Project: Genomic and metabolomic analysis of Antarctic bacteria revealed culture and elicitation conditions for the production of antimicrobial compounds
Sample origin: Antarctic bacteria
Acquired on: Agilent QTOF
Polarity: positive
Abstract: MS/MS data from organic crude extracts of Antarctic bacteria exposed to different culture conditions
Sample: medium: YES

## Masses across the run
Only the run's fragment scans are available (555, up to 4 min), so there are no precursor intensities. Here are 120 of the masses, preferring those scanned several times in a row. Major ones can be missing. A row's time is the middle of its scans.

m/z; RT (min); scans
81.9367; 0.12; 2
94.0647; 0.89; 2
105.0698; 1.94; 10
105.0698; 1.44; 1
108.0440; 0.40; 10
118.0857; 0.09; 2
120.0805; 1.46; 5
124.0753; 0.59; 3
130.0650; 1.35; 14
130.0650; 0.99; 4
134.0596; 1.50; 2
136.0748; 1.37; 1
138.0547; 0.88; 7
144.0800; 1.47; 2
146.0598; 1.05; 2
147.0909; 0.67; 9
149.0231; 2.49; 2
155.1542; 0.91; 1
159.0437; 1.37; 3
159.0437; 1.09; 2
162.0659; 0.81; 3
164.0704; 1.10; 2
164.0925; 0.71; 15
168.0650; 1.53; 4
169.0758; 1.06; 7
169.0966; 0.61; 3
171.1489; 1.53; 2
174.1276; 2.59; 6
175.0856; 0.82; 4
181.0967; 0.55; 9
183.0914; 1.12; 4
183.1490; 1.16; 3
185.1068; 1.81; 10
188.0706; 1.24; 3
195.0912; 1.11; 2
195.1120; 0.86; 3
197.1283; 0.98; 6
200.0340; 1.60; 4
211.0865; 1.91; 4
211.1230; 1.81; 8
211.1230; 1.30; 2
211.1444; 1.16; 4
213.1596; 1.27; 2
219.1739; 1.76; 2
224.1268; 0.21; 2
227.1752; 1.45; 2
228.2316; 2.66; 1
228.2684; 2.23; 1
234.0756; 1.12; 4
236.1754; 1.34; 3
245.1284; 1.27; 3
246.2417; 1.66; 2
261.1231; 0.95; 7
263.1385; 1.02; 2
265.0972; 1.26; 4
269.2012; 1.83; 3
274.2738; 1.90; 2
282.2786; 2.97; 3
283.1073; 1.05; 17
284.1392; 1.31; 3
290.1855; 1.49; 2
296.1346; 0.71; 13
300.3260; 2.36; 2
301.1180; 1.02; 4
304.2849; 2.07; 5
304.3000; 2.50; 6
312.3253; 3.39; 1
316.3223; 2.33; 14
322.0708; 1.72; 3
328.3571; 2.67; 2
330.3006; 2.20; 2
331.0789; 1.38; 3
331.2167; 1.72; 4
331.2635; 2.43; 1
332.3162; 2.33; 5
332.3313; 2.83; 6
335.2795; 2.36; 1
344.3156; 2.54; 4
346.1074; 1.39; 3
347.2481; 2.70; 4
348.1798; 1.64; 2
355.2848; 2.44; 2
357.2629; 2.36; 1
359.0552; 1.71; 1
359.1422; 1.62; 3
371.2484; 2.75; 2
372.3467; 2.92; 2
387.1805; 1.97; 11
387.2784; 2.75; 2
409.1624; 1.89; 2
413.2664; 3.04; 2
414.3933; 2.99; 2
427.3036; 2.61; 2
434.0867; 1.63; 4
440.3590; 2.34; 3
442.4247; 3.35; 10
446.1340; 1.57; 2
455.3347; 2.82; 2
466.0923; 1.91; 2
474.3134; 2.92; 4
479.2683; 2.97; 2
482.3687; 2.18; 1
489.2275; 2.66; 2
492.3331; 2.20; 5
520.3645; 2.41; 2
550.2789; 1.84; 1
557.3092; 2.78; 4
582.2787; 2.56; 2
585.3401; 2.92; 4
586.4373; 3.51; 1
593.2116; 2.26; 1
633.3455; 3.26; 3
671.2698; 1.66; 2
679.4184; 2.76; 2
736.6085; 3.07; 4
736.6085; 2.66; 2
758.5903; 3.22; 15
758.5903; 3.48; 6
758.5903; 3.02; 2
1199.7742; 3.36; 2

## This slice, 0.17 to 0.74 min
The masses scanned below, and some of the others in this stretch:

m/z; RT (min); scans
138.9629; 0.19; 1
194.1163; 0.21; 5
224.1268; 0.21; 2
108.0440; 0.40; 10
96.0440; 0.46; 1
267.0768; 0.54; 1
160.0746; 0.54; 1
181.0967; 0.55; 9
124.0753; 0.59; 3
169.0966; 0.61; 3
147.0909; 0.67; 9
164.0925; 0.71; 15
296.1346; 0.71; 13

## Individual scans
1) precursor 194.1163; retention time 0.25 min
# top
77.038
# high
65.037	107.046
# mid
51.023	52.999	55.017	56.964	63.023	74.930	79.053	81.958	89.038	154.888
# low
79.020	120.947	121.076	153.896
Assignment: Composition C11H16NO2+; not identified further.
Fragment ions:
- 51.023 C4H3+ (C7H13NO2 lost)
- 55.017 C3H3O+ (C8H13NO lost)
- 63.023 C5H3+ (C6H13NO2 lost)
- 77.038 C6H5+ (C5H11NO2 lost)
- 79.053 C6H7+ (C5H9NO2 lost)
- 89.038 C7H5+ (C4H11NO2 lost)

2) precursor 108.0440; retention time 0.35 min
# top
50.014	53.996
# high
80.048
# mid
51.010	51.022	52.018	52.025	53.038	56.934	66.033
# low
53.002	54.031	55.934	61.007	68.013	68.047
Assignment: Composition C6H6NO+; not identified further.
Fragment ions:
- 51.022 C4H3+ (C2H3NO lost)
- 53.002 C3HO+ (C3H5N lost)
- 53.038 C4H5+ (C2HNO lost)
- 53.996 C2NO+ (C4H6 lost)
- 66.033 C4H4N+ (C2H2O lost)
- 80.048 C5H6N+ (CO lost)

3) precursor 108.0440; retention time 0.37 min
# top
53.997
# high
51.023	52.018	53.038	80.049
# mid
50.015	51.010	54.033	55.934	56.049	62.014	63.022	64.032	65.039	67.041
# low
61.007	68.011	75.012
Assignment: Composition C6H6NO+; not identified further.
Fragment ions:
- 51.023 C4H3+ (C2H3NO lost)
- 52.018 C3H2N+ (C3H4O lost)
- 53.038 C4H5+ (C2HNO lost)
- 53.997 C2NO+ (C4H6 lost)
- 54.033 C3H4N+ (C3H2O lost)
- 63.022 C5H3+ (CH3NO lost)
- 65.039 C5H5+ (HNCO lost)
- 80.049 C5H6N+ (CO lost)

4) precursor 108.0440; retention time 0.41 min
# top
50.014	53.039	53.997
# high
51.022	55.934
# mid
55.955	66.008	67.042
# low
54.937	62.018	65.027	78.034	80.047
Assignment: Composition C6H6NO+; not identified further.
Fragment ions:
- 51.022 C4H3+ (C2H3NO lost)
- 53.039 C4H5+ (C2HNO lost)
- 53.997 C2NO+ (C4H6 lost)
- 78.034 C5H4N+ (CH2O lost)

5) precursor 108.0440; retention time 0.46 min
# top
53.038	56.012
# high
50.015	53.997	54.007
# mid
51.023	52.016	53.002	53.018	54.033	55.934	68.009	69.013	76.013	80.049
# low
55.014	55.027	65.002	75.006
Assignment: Ion C6H6NO+, likely [M+H]+ of C6H5NO; structure open.
Fragment ions:
- 51.023 C4H3+ (C2H3NO lost)
- 53.002 C3HO+ (C3H5N lost)
- 53.038 C4H5+ (C2HNO lost)
- 53.997 C2NO+ (C4H6 lost)
- 54.033 C3H4N+ (C3H2O lost)
- 56.012 C2H2NO+ (C4H4 lost)
- 65.002 C4HO+ (C2H5N lost)
- 80.049 C5H6N+ (CO lost)
Structure candidates for C6H5NO [M+H]+, most likely first:
- Nitrosobenzene, O=Nc1ccccc1: 38%
- Pyridine-3-carbaldehyde, O=Cc1cccnc1: 13%
- Pyridine-2-carbaldehyde, O=Cc1ccccn1: 8%
- something else: 41%

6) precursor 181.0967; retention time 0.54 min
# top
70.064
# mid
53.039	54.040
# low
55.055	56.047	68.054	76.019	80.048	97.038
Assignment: Composition C9H13N2O2+; not identified further.
Fragment ions:
- 53.039 C4H5+ (C5H8N2O2 lost)
- 70.064 C4H8N+ (C5H5NO2 lost)
- 80.048 C5H6N+ (C4H7NO2 lost)
- 97.038 C4H5N2O+ (C5H8O lost)

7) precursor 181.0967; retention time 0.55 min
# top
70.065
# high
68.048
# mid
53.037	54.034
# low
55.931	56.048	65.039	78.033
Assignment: Composition C9H13N2O2+; not identified further.
Fragment ions:
- 53.037 C4H5+ (C5H8N2O2 lost)
- 54.034 C3H4N+ (C6H9NO2 lost)
- 56.048 C3H6N+ (C6H7NO2 lost)
- 65.039 C5H5+ (C4H8N2O2 lost)
- 68.048 C4H6N+ (C5H7NO2 lost)
- 70.065 C4H8N+ (C5H5NO2 lost)
- 78.033 C5H4N+ (C4H9NO2 lost)

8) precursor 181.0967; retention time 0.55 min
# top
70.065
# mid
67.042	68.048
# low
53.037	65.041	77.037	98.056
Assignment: Composition C9H13N2O2+; not identified further.
Fragment ions:
- 53.037 C4H5+ (C5H8N2O2 lost)
- 68.048 C4H6N+ (C5H7NO2 lost)
- 70.065 C4H8N+ (C5H5NO2 lost)

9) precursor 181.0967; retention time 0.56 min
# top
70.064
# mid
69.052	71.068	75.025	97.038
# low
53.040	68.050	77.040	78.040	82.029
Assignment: Composition C9H13N2O2+; not identified further.
Fragment ions:
- 53.040 C4H5+ (C5H8N2O2 lost)
- 68.050 C4H6N+ (C5H7NO2 lost)
- 70.064 C4H8N+ (C5H5NO2 lost)
- 97.038 C4H5N2O+ (C5H8O lost)

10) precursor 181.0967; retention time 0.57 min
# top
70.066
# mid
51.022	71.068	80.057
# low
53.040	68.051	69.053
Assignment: Composition C9H13N2O2+; not identified further.
Fragment ions:
- 51.022 C4H3+ (C5H10N2O2 lost)
- 53.040 C4H5+ (C5H8N2O2 lost)
- 70.066 C4H8N+ (C5H5NO2 lost)

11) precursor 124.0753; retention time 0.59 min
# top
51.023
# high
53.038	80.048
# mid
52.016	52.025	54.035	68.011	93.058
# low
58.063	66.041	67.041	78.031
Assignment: Ion C7H10NO+, likely [M+H]+ of C7H9NO; structure open.
Fragment ions:
- 51.023 C4H3+ (C3H7NO lost)
- 53.038 C4H5+ (C3H5NO lost)
- 54.035 C3H4N+ (C4H6O lost)
- 58.063 C3H8N+ (C4H2O lost)
- 80.048 C5H6N+ (C2H4O lost)

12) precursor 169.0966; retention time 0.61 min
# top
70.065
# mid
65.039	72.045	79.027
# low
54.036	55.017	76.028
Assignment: Ion C8H13N2O2+, likely [M+H]+ of C8H12N2O2; structure open.
Fragment ions:
- 65.039 C5H5+ (C3H8N2O2 lost)
- 70.065 C4H8N+ (C4H5NO2 lost)
- 72.045 C3H6NO+ (C5H7NO lost)

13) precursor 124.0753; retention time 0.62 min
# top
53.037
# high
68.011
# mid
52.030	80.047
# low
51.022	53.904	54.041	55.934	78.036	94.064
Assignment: Composition C7H10NO+; not identified further. Likely class: Pyridines and derivatives.
Fragment ions:
- 51.022 C4H3+ (C3H7NO lost)
- 53.037 C4H5+ (C3H5NO lost)
- 94.064 C6H8N+ (CH2O lost)

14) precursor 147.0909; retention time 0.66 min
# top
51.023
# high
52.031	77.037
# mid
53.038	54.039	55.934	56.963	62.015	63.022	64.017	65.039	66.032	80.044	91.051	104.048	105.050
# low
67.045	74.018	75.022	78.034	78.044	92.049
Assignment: Ion C9H11N2+, likely [M+H]+ of C9H10N2; structure open.
Fragment ions:
- 51.023 C4H3+ (C5H8N2 lost)
- 53.038 C4H5+ (C5H6N2 lost)
- 63.022 C5H3+ (C4H8N2 lost)
- 64.017 C4H2N+ (C5H9N lost)
- 65.039 C5H5+ (C4H6N2 lost)
- 66.032 C4H4N+ (C5H7N lost)
- 77.037 C6H5+ (C3H6N2 lost)
- 78.034 C5H4N+ (C4H7N lost)
- 92.049 C6H6N+ (C3H5N lost)
- 104.048 C7H6N+ (C2H5N lost)
Structure candidates for C9H10N2 [M+H]+, most likely first:
- Dimethylbenzimidazole, Cc1cc2nc[nH]c2cc1C: 34%
- Myosmine, c1cncc(C2=NCCC2)c1: 5%
- something else: 61%

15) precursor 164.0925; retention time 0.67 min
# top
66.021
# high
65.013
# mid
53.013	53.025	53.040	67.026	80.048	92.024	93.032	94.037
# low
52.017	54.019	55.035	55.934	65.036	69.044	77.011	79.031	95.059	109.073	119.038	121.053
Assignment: [M+H]+ of C7H9N5, probably 6-dimethylaminopurine, CN(C)c1ncnc2nc[nH]c12.
Fragment ions:
- 52.017 C3H2N+ (C4H8N4 lost)
- 53.013 C2HN2+ (C5H9N3 lost)
- 53.040 C4H5+ (C3H5N5 lost)
- 65.013 C3HN2+ (C4H9N3 lost)
- 80.048 C5H6N+ (C2H4N4 lost)
- 92.024 C4H2N3+ (C3H8N2 lost)
Structure candidates for C7H9N5 [M+H]+, most likely first:
- 6-dimethylaminopurine, CN(C)c1ncnc2nc[nH]c12: 86%
- something else: 14%

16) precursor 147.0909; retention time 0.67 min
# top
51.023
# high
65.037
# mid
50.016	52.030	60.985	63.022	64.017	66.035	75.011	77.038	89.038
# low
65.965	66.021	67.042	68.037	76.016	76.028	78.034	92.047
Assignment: Ion C9H11N2+, likely [M+H]+ of C9H10N2; structure open.
Fragment ions:
- 51.023 C4H3+ (C5H8N2 lost)
- 63.022 C5H3+ (C4H8N2 lost)
- 64.017 C4H2N+ (C5H9N lost)
- 65.037 C5H5+ (C4H6N2 lost)
- 66.035 C4H4N+ (C5H7N lost)
- 77.038 C6H5+ (C3H6N2 lost)
- 78.034 C5H4N+ (C4H7N lost)
- 89.038 C7H5+ (C2H6N2 lost)
Structure candidates for C9H10N2 [M+H]+, most likely first:
- Dimethylbenzimidazole, Cc1cc2nc[nH]c2cc1C: 12%
- something else: 88%

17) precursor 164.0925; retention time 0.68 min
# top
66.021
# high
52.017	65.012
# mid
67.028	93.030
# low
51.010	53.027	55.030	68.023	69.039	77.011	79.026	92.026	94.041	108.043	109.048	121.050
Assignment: Composition C7H10N5+; not identified further.
Fragment ions:
- 52.017 C3H2N+ (C4H8N4 lost)
- 65.012 C3HN2+ (C4H9N3 lost)
- 67.028 C3H3N2+ (C4H7N3 lost)
- 94.041 C4H4N3+ (C3H6N2 lost)
- 121.050 C5H5N4+ (C2H5N lost)

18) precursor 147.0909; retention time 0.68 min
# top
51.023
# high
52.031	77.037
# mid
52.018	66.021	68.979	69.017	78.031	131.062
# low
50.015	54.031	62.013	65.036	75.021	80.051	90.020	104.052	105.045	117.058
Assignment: Ion C9H11N2+, likely [M+H]+ of C9H10N2; structure open.
Fragment ions:
- 51.023 C4H3+ (C5H8N2 lost)
- 52.018 C3H2N+ (C6H9N lost)
- 80.051 C5H6N+ (C4H5N lost)
- 105.045 C6H5N2+ (C3H6 lost)
Structure candidates for C9H10N2 [M+H]+, most likely first:
- Dimethylbenzimidazole, Cc1cc2nc[nH]c2cc1C: 27%
- 4,5-dimethyl-1H-benzimidazole, Cc1ccc2[nH]cnc2c1C: 5%
- 2,6-dimethyl-1H-benzimidazole, Cc1ccc2nc(C)[nH]c2c1: 4%
- something else: 64%

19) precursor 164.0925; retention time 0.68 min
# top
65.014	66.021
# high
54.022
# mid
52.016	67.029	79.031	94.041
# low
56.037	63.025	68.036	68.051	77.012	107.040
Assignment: Composition C7H10N5+; not identified further.
Fragment ions:
- 65.014 C3HN2+ (C4H9N3 lost)
- 67.029 C3H3N2+ (C4H7N3 lost)
- 94.041 C4H4N3+ (C3H6N2 lost)

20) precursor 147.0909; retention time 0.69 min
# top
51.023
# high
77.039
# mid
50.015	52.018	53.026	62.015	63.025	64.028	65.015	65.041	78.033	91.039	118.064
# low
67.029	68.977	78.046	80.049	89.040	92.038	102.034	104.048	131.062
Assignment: Ion C9H11N2+, likely [M+H]+ of C9H10N2; structure open.
Fragment ions:
- 51.023 C4H3+ (C5H8N2 lost)
- 52.018 C3H2N+ (C6H9N lost)
- 65.015 C3HN2+ (C6H10 lost)
- 67.029 C3H3N2+ (C6H8 lost)
- 77.039 C6H5+ (C3H6N2 lost)
- 78.033 C5H4N+ (C4H7N lost)
- 80.049 C5H6N+ (C4H5N lost)
- 89.040 C7H5+ (C2H6N2 lost)
- 102.034 C7H4N+ (C2H7N lost)
- 104.048 C7H6N+ (C2H5N lost)
- 118.064 C8H8N+ (CH3N lost)
Structure candidates for C9H10N2 [M+H]+, most likely first:
- Dimethylbenzimidazole, Cc1cc2nc[nH]c2cc1C: 12%
- something else: 88%

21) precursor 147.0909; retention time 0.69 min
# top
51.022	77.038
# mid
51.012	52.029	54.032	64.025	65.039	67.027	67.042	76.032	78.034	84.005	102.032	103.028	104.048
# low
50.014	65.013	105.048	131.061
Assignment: [M+H]+ of C9H10N2; best candidate, uncertain: Dimethylbenzimidazole, Cc1cc2nc[nH]c2cc1C.
Fragment ions:
- 51.022 C4H3+ (C5H8N2 lost)
- 65.039 C5H5+ (C4H6N2 lost)
- 77.038 C6H5+ (C3H6N2 lost)
- 78.034 C5H4N+ (C4H7N lost)
- 102.032 C7H4N+ (C2H7N lost)
- 104.048 C7H6N+ (C2H5N lost)
- 131.061 C8H7N2+ (CH4 lost)
Structure candidates for C9H10N2 [M+H]+, most likely first:
- Dimethylbenzimidazole, Cc1cc2nc[nH]c2cc1C: 69%
- something else: 31%

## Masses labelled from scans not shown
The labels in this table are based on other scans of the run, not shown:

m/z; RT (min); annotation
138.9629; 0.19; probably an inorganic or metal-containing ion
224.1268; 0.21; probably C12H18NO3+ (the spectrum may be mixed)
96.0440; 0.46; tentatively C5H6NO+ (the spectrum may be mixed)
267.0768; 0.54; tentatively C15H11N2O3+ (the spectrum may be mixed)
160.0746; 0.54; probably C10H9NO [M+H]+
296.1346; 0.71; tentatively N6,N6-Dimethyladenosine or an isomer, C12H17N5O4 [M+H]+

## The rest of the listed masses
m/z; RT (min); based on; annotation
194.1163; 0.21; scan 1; C11H16NO2+
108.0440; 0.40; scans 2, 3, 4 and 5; probably C6H5NO [M+H]+
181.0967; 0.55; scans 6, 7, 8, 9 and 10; C9H13N2O2+
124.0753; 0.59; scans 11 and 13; probably C7H9NO [M+H]+
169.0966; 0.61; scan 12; probably C8H12N2O2 [M+H]+
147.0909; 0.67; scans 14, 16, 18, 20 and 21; tentatively Dimethylbenzimidazole, C9H10N2 [M+H]+
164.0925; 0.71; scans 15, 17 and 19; likely 6-dimethylaminopurine, C7H9N5 [M+H]+